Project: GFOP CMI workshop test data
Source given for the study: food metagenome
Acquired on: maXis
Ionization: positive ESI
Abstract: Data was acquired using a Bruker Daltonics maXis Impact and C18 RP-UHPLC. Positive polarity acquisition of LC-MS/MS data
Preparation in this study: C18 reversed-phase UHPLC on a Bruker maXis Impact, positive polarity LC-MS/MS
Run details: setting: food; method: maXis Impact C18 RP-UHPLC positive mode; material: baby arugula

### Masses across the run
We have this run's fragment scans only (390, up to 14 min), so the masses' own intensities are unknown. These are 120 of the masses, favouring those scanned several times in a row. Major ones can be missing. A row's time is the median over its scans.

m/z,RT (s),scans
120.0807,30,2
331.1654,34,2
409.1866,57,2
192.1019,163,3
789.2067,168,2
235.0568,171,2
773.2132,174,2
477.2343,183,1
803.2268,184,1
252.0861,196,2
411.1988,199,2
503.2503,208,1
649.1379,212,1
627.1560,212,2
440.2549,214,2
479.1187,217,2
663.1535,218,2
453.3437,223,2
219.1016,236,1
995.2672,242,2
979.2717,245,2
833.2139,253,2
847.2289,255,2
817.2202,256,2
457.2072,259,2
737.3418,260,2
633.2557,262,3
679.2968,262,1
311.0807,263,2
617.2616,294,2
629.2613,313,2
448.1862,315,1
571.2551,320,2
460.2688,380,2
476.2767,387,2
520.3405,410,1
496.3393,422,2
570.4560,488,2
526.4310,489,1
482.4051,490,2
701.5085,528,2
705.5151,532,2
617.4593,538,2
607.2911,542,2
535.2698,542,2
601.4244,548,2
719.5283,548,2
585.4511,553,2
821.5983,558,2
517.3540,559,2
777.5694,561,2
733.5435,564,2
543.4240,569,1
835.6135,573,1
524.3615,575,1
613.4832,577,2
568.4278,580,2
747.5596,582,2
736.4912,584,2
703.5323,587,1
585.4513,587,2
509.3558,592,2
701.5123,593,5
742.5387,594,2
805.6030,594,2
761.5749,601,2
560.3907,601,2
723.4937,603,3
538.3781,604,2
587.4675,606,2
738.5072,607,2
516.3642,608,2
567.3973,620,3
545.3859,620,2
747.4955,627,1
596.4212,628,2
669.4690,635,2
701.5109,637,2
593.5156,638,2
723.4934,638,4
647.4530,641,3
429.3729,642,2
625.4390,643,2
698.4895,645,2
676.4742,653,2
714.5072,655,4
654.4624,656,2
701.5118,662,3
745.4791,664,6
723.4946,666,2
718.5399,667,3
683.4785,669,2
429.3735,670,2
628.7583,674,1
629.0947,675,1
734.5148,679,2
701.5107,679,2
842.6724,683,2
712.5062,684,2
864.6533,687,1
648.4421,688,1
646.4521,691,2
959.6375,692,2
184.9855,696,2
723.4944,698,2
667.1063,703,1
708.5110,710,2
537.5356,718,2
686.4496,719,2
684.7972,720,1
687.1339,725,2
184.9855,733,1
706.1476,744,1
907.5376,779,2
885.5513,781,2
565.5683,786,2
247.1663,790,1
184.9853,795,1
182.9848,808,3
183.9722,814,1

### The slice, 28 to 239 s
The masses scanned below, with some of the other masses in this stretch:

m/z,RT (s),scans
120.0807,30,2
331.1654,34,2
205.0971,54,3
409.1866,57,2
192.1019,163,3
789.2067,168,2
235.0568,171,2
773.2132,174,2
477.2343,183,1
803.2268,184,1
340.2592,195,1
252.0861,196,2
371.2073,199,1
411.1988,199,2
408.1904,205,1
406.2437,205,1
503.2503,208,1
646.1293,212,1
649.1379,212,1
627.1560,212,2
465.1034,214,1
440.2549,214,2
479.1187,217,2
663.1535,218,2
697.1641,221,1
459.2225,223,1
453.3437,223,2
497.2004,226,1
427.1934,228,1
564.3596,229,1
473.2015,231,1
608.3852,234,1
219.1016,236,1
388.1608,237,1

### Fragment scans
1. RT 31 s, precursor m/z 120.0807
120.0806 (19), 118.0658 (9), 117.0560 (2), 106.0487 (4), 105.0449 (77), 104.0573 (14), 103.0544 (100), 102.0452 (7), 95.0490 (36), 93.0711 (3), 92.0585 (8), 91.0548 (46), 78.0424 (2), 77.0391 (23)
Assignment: Ion formula C8H10N+; adduct and structure open. This scan alone may not settle the call. Estimated probability 0.98.
Fragment ions:
- 120.0806 C8H10N+ precursor
- 103.0544 C8H7+
- 91.0548 C7H7+
- 77.0391 C6H5+

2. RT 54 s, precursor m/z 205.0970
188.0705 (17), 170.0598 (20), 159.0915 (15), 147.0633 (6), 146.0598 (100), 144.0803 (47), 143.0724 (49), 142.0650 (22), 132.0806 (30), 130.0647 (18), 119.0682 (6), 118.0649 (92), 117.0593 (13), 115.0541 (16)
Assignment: [M+H]+ of Tryptophan (C11H12N2O2); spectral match. NC(Cc1c[nH]c2ccccc12)C(=O)O A positional isomer or stereoisomer could give the same spectrum.
Fragment ions:
- 188.0705 C11H10NO2+
- 170.0598 C11H8NO+
- 159.0915 C10H11N2+ tryptophan immonium
- 146.0598 C9H8NO+
- 144.0803 C10H10N+
- 143.0724 C10H9N+•
- 142.0650 C10H8N+
- 132.0806 C9H10N+ (piece *Cc1c[nH]c2ccccc12)
- 130.0647 C9H8N+ indolylmethyl (quinolinium)
- 118.0649 C8H8N+ (piece *c1c[nH]c2ccccc12)
- 115.0541 C9H7+

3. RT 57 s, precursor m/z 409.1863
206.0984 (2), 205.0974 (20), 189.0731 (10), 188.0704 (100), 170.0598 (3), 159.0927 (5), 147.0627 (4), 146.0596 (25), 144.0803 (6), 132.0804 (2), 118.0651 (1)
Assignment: Appears at about the same time as scan 2, and together they fit one molecule, C11H12N2O2, as [M+H]+ there and [2M+H]+ here. That would make the ion C22H25N4O4+.
Fragment ions:
- 205.0974 C11H13N2O2+
- 188.0704 C11H10NO2+
- 146.0596 C9H8NO+
- 144.0803 C10H10N+

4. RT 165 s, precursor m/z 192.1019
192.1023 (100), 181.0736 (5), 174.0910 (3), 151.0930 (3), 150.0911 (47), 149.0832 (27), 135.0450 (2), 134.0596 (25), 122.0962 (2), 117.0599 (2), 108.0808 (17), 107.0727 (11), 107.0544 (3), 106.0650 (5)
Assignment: Ion formula C11H14NO2+; adduct and structure open. Estimated probability 1.00. Class: Pyridines and derivatives.
Fragment ions:
- 192.1023 C11H14NO2+ precursor
- 174.0910 C11H12NO+
- 150.0911 C9H12NO+
- 149.0832 C9H11NO+•
- 135.0450 C8H7O2+
- 134.0596 C8H8NO+
- 122.0962 C8H12N+
- 108.0808 C7H10N+
- 107.0727 C7H9N+•
- 106.0650 C7H8N+

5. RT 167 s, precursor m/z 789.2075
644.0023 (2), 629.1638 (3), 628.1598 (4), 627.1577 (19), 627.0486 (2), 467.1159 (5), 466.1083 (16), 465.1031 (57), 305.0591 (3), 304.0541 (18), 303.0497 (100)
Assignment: Ion formula C33H41O22+; adduct and structure open. Estimated probability 0.99. Class: Flavonoids.
Fragment ions:
- 627.1577 C27H31O17+
- 467.1159 C21H23O12+
- 465.1031 C21H21O12+
- 303.0497 C15H11O7+

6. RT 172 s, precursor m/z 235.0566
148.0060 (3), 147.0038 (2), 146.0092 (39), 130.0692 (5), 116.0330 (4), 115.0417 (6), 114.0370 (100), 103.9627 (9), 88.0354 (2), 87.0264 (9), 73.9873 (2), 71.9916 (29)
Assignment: Ion C8H15N2O2S2+, likely [M+H]+ of C8H14N2O2S2; structure open. Estimated probability 0.78.
Fragment ions:
- 146.0092 C5H8NS2+
- 130.0692 C6H12NS+
- 114.0370 C5H8NS+
- 103.9627 C2H2NS2+
- 87.0264 C4H7S+
Possible structures for C8H14N2O2S2 [M+H]+ (probability):
- NC(CSC(=S)N1CCCC1)C(=O)O (in silico) (13%)
- NC(CSCCCCN=C=S)C(=O)O (in silico) (7%)
- not listed (80%)

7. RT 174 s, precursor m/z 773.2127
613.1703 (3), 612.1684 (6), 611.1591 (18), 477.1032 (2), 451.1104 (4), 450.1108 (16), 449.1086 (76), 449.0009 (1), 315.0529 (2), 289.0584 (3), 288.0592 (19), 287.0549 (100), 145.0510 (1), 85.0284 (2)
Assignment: Ion formula C33H41O21+; adduct and structure open. Estimated probability 1.00.
Fragment ions:
- 611.1591 C27H31O16+
- 449.1086 C21H21O11+
- 287.0549 C15H11O6+

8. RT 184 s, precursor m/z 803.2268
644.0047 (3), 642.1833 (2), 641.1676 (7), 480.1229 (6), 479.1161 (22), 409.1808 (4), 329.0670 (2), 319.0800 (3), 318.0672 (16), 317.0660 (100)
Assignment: Ion C34H43O22+, likely [M+H]+ of C34H42O22; structure open. Estimated probability 0.96. Class: Flavonoids.
Fragment ions:
- 479.1161 C22H23O12+
- 409.1808 C28H25O3+
- 317.0660 C16H13O7+
Possible structures for C34H42O22 [M+H]+ (probability):
- COc1cc(-c2oc3cc(OC4OC(COC5OC(CO)C(O)C(O)C5O)C(O)C(O)C4O)cc(O)c3c(=O)c2OC2OC(CO)C(O)C(O)C2O)ccc1O (21%)
- Brassicoside, COc1cc(-c2oc3cc(OC4OC(CO)C(O)C(O)C4O)cc(O)c3c(=O)c2OC2OC(CO)C(O)C(O)C2OC2OC(CO)C(O)C(O)C2O)ccc1O (5%)
- COc1cc(-c2oc3cc(OC4OC(CO)C(O)C(O)C4OC4OC(CO)C(O)C(O)C4O)cc(O)c3c(=O)c2OC2OC(CO)C(O)C(O)C2O)ccc1O (in silico) (5%)
- Isorhamnetin 3-gentiobioside-7-glucoside, COc1cc(-c2oc3cc(OC4OC(CO)C(O)C(O)C4O)cc(O)c3c(=O)c2OC2OC(COC3OC(CO)C(O)C(O)C3O)C(O)C(O)C2O)ccc1O (4%)
- not listed (65%)

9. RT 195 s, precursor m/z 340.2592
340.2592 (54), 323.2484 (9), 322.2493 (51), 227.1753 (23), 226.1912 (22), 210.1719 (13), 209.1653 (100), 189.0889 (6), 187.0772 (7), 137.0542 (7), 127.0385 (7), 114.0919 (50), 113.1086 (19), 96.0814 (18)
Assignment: Likely O=C1CCCCCNC(=O)CCCCCNC(=O)CCCCCN1 (C18H33N3O3, [M+H]+). Estimated probability 0.73. Class: Lactams.
Fragment ions:
- 340.2592 C18H34N3O3+ precursor
- 322.2493 C18H32N3O2+
- 227.1753 C12H23N2O2+
- 226.1912 C12H24N3O+
- 209.1653 C12H21N2O+
- 127.0385 C6H7O3+
- 114.0919 C6H12NO+
- 96.0814 C6H10N+
Possible structures for C18H33N3O3 [M+H]+ (probability):
- O=C1CCCCCNC(=O)CCCCCNC(=O)CCCCCN1 (73%)
- not listed (27%)

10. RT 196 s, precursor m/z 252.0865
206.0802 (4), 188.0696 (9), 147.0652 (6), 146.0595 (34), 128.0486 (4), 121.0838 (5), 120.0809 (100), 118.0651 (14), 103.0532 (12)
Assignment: Tentatively n-carboxyacetyl-d-phenylalanine, O=C(O)CC(=O)NC(Cc1ccccc1)C(=O)O (C12H13NO5, [M+H]+). Estimated probability 0.52.
Fragment ions:
- 188.0696 C11H10NO2+
- 146.0595 C9H8NO+
- 128.0486 C9H6N+
- 120.0809 C8H10N+
- 118.0651 C8H8N+
Possible structures for C12H13NO5 [M+H]+ (probability):
- n-carboxyacetyl-d-phenylalanine, O=C(O)CC(=O)NC(Cc1ccccc1)C(=O)O (52%)
- not listed (48%)

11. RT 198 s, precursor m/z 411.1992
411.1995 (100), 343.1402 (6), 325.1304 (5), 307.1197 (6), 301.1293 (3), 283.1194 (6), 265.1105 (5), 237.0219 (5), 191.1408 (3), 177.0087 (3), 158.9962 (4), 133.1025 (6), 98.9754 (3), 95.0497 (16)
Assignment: Fragments with one fitting formula: 95.0497 C6H7O+. No formula scored well. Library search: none.

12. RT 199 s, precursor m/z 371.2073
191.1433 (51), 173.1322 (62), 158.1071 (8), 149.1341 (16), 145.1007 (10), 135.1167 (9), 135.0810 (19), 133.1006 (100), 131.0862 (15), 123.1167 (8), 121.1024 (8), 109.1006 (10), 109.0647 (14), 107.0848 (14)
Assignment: Ion C19H31O7+, likely [M+H]+ of C19H30O7; structure open. Estimated probability 0.85. Class: Prenol lipids.
Fragment ions:
- 191.1433 C13H19O+
- 173.1322 C13H17+
- 145.1007 C11H13+
- 135.1167 C10H15+
- 135.0810 C9H11O+
- 133.1006 C10H13+
- 131.0862 C10H11+
- 123.1167 C9H15+
- 109.1006 C8H13+
- 109.0647 C7H9O+
- 107.0848 C8H11+

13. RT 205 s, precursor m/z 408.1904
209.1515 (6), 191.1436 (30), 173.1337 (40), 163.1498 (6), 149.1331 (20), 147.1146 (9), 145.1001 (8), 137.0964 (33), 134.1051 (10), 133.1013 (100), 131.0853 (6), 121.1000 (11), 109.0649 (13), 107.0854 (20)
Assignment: Fragments with one fitting formula: 149.1331 C11H17+, 137.0964 C9H13O+, 133.1013 C10H13+, 131.0853 C10H11+, 109.0649 C7H9O+, 107.0854 C8H11+. No formula scored well. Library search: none.

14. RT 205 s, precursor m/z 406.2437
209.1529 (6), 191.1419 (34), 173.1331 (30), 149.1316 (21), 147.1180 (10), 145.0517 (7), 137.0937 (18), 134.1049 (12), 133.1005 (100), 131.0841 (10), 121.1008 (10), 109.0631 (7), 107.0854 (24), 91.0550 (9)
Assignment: Ion C19H36NO8+, likely [M+NH4]+ of C19H32O8; structure open. Estimated probability 0.95. Class: Prenol lipids.
Fragment ions:
- 209.1529 C13H21O2+
- 173.1331 C13H17+
- 149.1316 C11H17+
- 133.1005 C10H13+
- 121.1008 C9H13+
- 107.0854 C8H11+
- 91.0550 C7H7+

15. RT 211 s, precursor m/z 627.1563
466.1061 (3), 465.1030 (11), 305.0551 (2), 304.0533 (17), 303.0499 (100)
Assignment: Ion formula C27H31O17+; adduct and structure open. Estimated probability 0.99. Class: Flavonoids.
Fragment ions:
- 465.1030 C21H21O12+
- 303.0499 C15H11O7+
Possible structures (probability):
- Delphinidin 3,5-diglucoside, OCC1OC(Oc2cc3c(OC4OC(CO)C(O)C(O)C4O)cc(O)cc3[o+]c2-c2cc(O)c(O)c(O)c2)C(O)C(O)C1O as [M]+ (18%)
- q-Gal-glu, O=c1c(OC2OC(CO)C(O)C(O)C2O)c(-c2ccc(O)c(O)c2)oc2cc(OC3OC(CO)C(O)C(O)C3O)cc(O)c12 as [M+H]+ (8%)
- not listed (74%)

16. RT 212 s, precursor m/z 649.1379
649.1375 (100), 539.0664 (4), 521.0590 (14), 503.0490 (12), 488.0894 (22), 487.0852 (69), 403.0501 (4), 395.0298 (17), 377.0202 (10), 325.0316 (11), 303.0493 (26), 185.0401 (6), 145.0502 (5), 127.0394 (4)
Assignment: [M+Na]+ of C27H30O17; a weak lead is q-Gal-glu, O=c1c(OC2OC(CO)C(O)C(O)C2O)c(-c2ccc(O)c(O)c2)oc2cc(OC3OC(CO)C(O)C(O)C3O)cc(O)c12 or something close to it. Estimated probability 0.52. Class: Flavonoids.
Fragment ions:
- 649.1375 C27H30NaO17+ precursor
- 487.0852 C21H20NaO12+
- 325.0316 C15H10NaO7+
- 303.0493 C15H11O7+
- 145.0502 C6H9O4+
- 127.0394 C6H7O3+
Possible structures for C27H30O17 [M+Na]+ (probability):
- q-Gal-glu, O=c1c(OC2OC(CO)C(O)C(O)C2O)c(-c2ccc(O)c(O)c2)oc2cc(OC3OC(CO)C(O)C(O)C3O)cc(O)c12 (10%)
- not listed (90%)

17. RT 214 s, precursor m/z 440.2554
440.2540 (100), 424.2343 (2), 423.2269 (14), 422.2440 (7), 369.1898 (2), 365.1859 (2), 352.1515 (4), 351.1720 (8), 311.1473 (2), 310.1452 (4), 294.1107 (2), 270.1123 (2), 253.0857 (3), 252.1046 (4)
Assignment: Ion C25H34N3O4+, likely [M+H]+ of C25H33N3O4; structure open. Estimated probability 0.91.
Fragment ions:
- 440.2540 C25H34N3O4+ precursor
- 424.2343 C25H32N2O4+•
- 423.2269 C25H31N2O4+
- 422.2440 C25H32N3O3+
- 365.1859 C22H25N2O3+
- 351.1720 C21H23N2O3+
- 310.1452 C19H20NO3+
- 270.1123 C16H16NO3+
- 253.0857 C16H13O3+
Possible structures for C25H33N3O4 [M+H]+ (probability):
- O=C1CCC2(C=CC(=O)NCCCCNCCCNC(=O)C=Cc3ccc(O)c2c3)CC1 (12%)
- O=C1CCC23C=CC(=O)NCCCCNCCCNC(=O)CCc4ccc(c2c4)OC3C1 (in silico) (11%)
- O=C1C=Cc2ccc3c(c2)C2(C=CC(=O)NCCCNCCCCN1)CCC(O)CC2O3 (in silico) (3%)
- not listed (74%)

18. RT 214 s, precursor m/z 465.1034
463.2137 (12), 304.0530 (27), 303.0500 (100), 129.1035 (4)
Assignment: Ion formula C21H21O12+; adduct and structure open. Estimated probability 1.00. Class: Flavonoids.
Fragment ions:
- 303.0500 C15H11O7+

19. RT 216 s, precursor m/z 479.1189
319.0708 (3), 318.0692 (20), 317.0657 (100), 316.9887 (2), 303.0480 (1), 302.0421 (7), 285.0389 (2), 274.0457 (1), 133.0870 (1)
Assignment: Ion formula C22H23O12+; adduct and structure open. Estimated probability 1.00. Class: Flavonoids.
Fragment ions:
- 317.0657 C16H13O7+

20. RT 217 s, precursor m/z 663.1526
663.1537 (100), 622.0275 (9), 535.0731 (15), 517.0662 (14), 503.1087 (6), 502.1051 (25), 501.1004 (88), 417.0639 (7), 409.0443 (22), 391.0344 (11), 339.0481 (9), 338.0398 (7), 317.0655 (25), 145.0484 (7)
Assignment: [M+Na]+ of C28H32O17: Isorhamnetin-3,7-di-O-glucoside, COc1cc(-c2oc3cc(OC4OC(CO)C(O)C(O)C4O)cc(O)c3c(=O)c2OC2OC(CO)C(O)C(O)C2O)ccc1O, or an isomer much like it. Estimated probability 0.90. Class: Flavonoids.
Fragment ions:
- 663.1537 C28H32NaO17+ precursor
- 535.0731 C23H19O15+
- 501.1004 C22H22NaO12+
- 417.0639 C14H18NaO13+
- 339.0481 C16H12NaO7+
- 317.0655 C16H13O7+
Possible structures for C28H32O17 [M+Na]+ (probability):
- Isorhamnetin-3,7-di-O-glucoside, COc1cc(-c2oc3cc(OC4OC(CO)C(O)C(O)C4O)cc(O)c3c(=O)c2OC2OC(CO)C(O)C(O)C2O)ccc1O (10%)
- COc1ccc(-c2cc(=O)c3c(O)c(OC4OC(CO)C(O)C(O)C4O)c(O)c(OC4OC(CO)C(O)C(O)C4O)c3o2)cc1 (5%)
- COc1cc(-c2oc3cc(O)cc(O)c3c(=O)c2OC2OC(CO)C(O)C(O)C2O)ccc1OC1OC(CO)C(O)C(O)C1O (4%)
- not listed (81%)

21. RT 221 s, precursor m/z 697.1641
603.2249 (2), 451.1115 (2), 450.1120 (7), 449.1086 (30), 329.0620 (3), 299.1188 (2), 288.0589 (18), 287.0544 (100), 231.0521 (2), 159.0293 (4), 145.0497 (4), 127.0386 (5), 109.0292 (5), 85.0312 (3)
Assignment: Ion C30H33O19+, likely [M+H]+ of C30H32O19; structure open. Estimated probability 0.96. Class: Flavonoids.
Fragment ions:
- 449.1086 C21H21O11+
- 287.0544 C15H11O6+
- 159.0293 C6H7O5+
- 127.0386 C6H7O3+
- 109.0292 C6H5O2+
Possible structures for C30H32O19 [M+H]+ (probability):
- O=C(O)CC(=O)OCC1OC(OCC2OC(Oc3c(-c4ccc(O)cc4)oc4cc(O)cc(O)c4c3=O)C(O)C(O)C2O)C(O)C(O)C1O (in silico) (9%)
- O=C(O)CC(=O)OCC1OC(Oc2c(-c3ccc(OC4OC(CO)C(O)C(O)C4O)cc3)oc3cc(O)cc(O)c3c2=O)C(O)C(O)C1O (in silico) (4%)
- Kaempferol 3-(6''-malonylglucoside)-7-glucoside, O=C(O)CC(=O)OCC1OC(Oc2c(-c3ccc(O)cc3)oc3cc(OC4OC(CO)C(O)C(O)C4O)cc(O)c3c2=O)C(O)C(O)C1O (4%)
- not listed (83%)

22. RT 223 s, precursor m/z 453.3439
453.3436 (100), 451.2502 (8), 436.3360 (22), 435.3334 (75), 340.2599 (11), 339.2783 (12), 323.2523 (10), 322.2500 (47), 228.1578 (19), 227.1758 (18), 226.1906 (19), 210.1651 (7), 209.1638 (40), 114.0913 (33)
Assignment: Ion formula C24H45N4O4+; adduct and structure open. Estimated probability 0.98.
Fragment ions:
- 453.3436 C24H45N4O4+ precursor
- 435.3334 C24H43N4O3+
- 340.2599 C18H34N3O3+
- 339.2783 C23H35N2+
- 227.1758 C12H23N2O2+
- 226.1906 C12H24N3O+
- 209.1638 C12H21N2O+
- 114.0913 C6H12NO+

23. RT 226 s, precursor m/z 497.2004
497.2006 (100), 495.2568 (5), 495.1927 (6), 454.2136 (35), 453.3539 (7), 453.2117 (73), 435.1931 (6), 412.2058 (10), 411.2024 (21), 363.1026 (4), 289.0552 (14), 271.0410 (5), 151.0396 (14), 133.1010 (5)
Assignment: Ion C22H34NaO11+, likely [M+Na]+ of C22H34O11; structure open. Estimated probability 0.93.
Fragment ions:
- 497.2006 C22H34NaO11+ precursor
- 453.2117 C21H34NaO9+
- 411.2024 C21H31O8+
- 289.0552 C11H13O9+
- 271.0410 C9H12NaO8+
- 151.0396 C8H7O3+
- 133.1010 C10H13+

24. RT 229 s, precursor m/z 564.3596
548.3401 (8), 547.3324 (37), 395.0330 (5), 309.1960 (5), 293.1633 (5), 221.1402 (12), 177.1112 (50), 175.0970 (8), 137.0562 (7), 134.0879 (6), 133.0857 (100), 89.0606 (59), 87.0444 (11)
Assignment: C24H50O13, seen as [M+NH4]+; assigned to dodecaethylene glycol, OCCOCCOCCOCCOCCOCCOCCOCCOCCOCCOCCOCCO. Estimated probability 0.95. Class: Organooxygen compounds.
Fragment ions:
- 547.3324 C24H51O13+
- 221.1402 C13H19NO2+•
- 177.1112 C8H17O4+ (piece *CCOCCOCCOCCO)
- 175.0970 C8H15O4+
- 133.0857 C6H13O3+ (piece *CCOCCOCCO)
- 89.0606 C4H9O2+ (piece *CCOCCO)
- 87.0444 C4H7O2+
Possible structures for C24H50O13 [M+NH4]+ (probability):
- dodecaethylene glycol, OCCOCCOCCOCCOCCOCCOCCOCCOCCOCCOCCOCCO (95%)
- not listed (5%)

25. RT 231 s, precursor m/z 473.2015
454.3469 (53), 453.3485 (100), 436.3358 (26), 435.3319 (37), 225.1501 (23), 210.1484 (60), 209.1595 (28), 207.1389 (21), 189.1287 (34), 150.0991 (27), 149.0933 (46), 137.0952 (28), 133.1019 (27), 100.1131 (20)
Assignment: Ion formula C22H33O11+; adduct and structure open. This scan alone may not settle the call. Some main peaks are unassigned, so the spectrum may be mixed.

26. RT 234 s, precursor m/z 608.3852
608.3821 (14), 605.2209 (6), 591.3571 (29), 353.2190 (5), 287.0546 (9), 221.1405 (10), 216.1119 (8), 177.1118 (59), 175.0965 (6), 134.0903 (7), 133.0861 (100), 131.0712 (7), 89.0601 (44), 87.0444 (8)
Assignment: Level 3: C26H54O14 | [M+NH4]+ | HO-PEG13-OH or isomer | OCCOCCOCCOCCOCCOCCOCCOCCOCCOCCOCCOCCOCCO.
Fragment ions:
- 608.3821 C26H58NO14+ precursor
- 177.1118 C8H17O4+
- 133.0861 C6H13O3+
- 89.0601 C4H9O2+
- 87.0444 C4H7O2+

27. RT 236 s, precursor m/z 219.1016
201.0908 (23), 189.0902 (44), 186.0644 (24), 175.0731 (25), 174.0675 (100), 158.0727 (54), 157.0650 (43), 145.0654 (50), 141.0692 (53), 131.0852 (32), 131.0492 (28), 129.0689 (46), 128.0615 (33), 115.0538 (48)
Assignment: Ion formula C13H15O3+; adduct and structure open. Estimated probability 1.00.
Fragment ions:
- 201.0908 C13H13O2+
- 189.0902 C12H13O2+
- 174.0675 C11H10O2+•
- 158.0727 C11H10O+•
- 157.0650 C11H9O+
- 145.0654 C10H9O+
- 141.0692 C11H9+
- 131.0852 C10H11+
- 131.0492 C9H7O+
- 129.0689 C10H9+
- 128.0615 C10H8+•
- 115.0538 C9H7+

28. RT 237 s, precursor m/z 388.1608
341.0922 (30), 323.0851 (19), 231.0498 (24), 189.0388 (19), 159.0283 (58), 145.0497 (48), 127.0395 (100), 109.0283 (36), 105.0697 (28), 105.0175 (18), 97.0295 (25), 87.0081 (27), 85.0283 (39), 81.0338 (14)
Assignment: Ion C17H26NO9+, likely [M+NH4]+ of C17H22O9; structure open. Estimated probability 0.96. Class: Organooxygen compounds.
Fragment ions:
- 231.0498 C9H11O7+
- 189.0388 C7H9O6+
- 159.0283 C6H7O5+
- 145.0497 C6H9O4+
- 127.0395 C6H7O3+
- 109.0283 C6H5O2+
- 105.0697 C8H9+
- 105.0175 C3H5O4+
- 87.0081 C3H3O3+
- 85.0283 C4H5O2+
- 81.0338 C5H5O+
Possible structures for C17H22O9 [M+NH4]+ (probability):
- O=C(O)CC(=O)OCC1OC(OCCc2ccccc2)C(O)C(O)C1O (in silico) (15%)
- not listed (85%)

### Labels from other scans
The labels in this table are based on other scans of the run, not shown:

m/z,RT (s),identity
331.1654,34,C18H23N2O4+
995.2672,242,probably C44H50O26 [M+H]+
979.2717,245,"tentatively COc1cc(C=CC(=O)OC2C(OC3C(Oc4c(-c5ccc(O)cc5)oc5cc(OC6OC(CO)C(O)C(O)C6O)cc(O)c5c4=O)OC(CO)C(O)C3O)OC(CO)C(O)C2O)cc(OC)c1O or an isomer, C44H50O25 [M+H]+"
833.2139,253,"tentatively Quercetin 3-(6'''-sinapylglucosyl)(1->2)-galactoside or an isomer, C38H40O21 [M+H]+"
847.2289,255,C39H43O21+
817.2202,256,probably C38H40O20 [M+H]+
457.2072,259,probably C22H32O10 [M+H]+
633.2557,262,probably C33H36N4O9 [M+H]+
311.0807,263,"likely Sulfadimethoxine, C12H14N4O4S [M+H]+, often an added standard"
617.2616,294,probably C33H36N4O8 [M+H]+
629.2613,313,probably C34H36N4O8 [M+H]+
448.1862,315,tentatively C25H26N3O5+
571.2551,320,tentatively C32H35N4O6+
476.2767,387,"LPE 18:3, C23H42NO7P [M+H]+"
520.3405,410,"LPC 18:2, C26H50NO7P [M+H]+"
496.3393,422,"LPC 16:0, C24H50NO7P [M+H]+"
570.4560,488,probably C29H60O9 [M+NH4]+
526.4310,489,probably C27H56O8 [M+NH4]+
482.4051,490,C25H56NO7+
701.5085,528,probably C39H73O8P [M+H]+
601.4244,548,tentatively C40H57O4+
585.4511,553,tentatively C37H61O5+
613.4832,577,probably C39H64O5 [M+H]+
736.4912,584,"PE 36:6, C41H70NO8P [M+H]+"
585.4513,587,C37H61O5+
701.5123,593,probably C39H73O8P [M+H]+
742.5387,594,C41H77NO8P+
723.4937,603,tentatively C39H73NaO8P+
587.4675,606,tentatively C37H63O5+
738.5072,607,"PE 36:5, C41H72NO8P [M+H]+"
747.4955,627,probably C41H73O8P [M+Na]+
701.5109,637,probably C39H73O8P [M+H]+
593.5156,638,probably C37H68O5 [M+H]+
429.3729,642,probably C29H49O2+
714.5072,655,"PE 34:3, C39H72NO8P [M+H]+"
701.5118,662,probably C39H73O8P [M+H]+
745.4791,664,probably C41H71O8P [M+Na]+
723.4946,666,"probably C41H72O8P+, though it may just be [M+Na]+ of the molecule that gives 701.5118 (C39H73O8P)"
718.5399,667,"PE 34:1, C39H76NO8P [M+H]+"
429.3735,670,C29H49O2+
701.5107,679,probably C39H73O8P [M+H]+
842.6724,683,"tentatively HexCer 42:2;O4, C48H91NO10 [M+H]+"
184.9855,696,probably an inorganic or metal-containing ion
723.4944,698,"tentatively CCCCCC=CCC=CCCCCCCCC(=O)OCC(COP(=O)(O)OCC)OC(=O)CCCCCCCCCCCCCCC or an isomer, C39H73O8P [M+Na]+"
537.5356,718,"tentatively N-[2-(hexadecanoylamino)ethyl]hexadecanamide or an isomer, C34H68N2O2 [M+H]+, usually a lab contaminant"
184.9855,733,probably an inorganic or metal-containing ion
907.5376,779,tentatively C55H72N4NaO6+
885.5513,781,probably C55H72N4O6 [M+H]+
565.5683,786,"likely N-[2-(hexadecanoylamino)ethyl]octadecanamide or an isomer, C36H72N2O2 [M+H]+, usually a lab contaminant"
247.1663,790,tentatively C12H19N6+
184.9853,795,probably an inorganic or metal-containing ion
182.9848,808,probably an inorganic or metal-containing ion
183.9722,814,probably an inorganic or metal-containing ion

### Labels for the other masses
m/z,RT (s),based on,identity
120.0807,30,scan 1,probably C8H10N+
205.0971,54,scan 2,"putatively Tryptophan, C11H12N2O2 [M+H]+"
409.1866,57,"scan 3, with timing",probably [2M+H]+ of the molecule that gives 205.0971 (putatively Tryptophan)
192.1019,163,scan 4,C11H14NO2+
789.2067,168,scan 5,C33H41O22+
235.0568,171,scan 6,probably C8H14N2O2S2 [M+H]+
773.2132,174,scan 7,C33H41O21+
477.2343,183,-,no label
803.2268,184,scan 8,probably C34H42O22 [M+H]+
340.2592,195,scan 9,"likely O=C1CCCCCNC(=O)CCCCCNC(=O)CCCCCN1, C18H33N3O3 [M+H]+, usually a lab contaminant"
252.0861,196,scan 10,"tentatively n-carboxyacetyl-d-phenylalanine, C12H13NO5 [M+H]+"
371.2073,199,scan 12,probably C19H30O7 [M+H]+
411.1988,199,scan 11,no label
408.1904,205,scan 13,no label
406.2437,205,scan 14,probably C19H32O8 [M+NH4]+
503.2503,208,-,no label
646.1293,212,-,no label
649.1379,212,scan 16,"tentatively q-Gal-glu or an isomer, C27H30O17 [M+Na]+"
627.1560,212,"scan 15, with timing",probably [M+H]+ of the molecule that gives 649.1379 (tentatively q-Gal-glu or an isomer)
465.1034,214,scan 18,C21H21O12+
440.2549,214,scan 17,probably C25H33N3O4 [M+H]+
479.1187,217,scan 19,C22H23O12+
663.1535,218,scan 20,"Isorhamnetin-3,7-di-O-glucoside or an isomer, C28H32O17 [M+Na]+"
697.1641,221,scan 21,probably C30H32O19 [M+H]+
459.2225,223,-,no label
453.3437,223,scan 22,C24H45N4O4+
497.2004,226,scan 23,probably C22H34O11 [M+Na]+
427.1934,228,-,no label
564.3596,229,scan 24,"dodecaethylene glycol, C24H50O13 [M+NH4]+, usually a lab contaminant"
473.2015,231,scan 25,probably C22H33O11+ (the spectrum may be mixed)
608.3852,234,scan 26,"tentatively HO-PEG13-OH or an isomer, C26H54O14 [M+NH4]+, usually a lab contaminant"
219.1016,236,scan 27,C13H15O3+
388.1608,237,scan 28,probably C17H22O9 [M+NH4]+
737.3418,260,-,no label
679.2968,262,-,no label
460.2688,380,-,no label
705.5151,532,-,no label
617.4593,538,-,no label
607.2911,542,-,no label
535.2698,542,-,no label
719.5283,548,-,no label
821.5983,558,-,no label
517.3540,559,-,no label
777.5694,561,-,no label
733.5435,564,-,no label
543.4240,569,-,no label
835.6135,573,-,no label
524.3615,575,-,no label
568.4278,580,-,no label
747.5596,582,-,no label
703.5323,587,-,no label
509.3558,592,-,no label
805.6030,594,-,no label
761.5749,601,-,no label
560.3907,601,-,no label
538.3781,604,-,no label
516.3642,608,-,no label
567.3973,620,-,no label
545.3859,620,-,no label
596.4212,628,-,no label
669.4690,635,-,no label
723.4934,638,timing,probably [M+Na]+ of the molecule that gives 701.5109 (C39H73O8P)
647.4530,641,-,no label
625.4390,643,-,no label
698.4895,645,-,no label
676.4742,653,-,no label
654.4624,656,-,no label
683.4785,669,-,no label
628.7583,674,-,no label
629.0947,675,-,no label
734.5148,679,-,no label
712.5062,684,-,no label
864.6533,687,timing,probably [M+Na]+ of the molecule that gives 842.6724 (tentatively HexCer 42:2;O4)
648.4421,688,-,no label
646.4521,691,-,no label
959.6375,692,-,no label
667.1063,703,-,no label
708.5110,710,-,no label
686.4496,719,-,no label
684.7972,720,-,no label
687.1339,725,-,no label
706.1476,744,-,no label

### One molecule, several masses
- At 54 s, 2 masses probably come from one molecule, putatively Tryptophan (C11H12N2O2): 205.0971 [M+H]+ and 409.1866 [2M+H]+.
- At 212 s, 2 masses probably come from one molecule, tentatively q-Gal-glu or an isomer (C27H30O17): 649.1379 [M+Na]+ and 627.1560 [M+H]+.
- At 637 s, 2 masses probably come from one molecule, C39H73O8P: 701.5109 [M+H]+ and 723.4934 [M+Na]+.
- At 683 s, 2 masses probably come from one molecule, tentatively HexCer 42:2;O4 (C48H91NO10): 842.6724 [M+H]+ and 864.6533 [M+Na]+.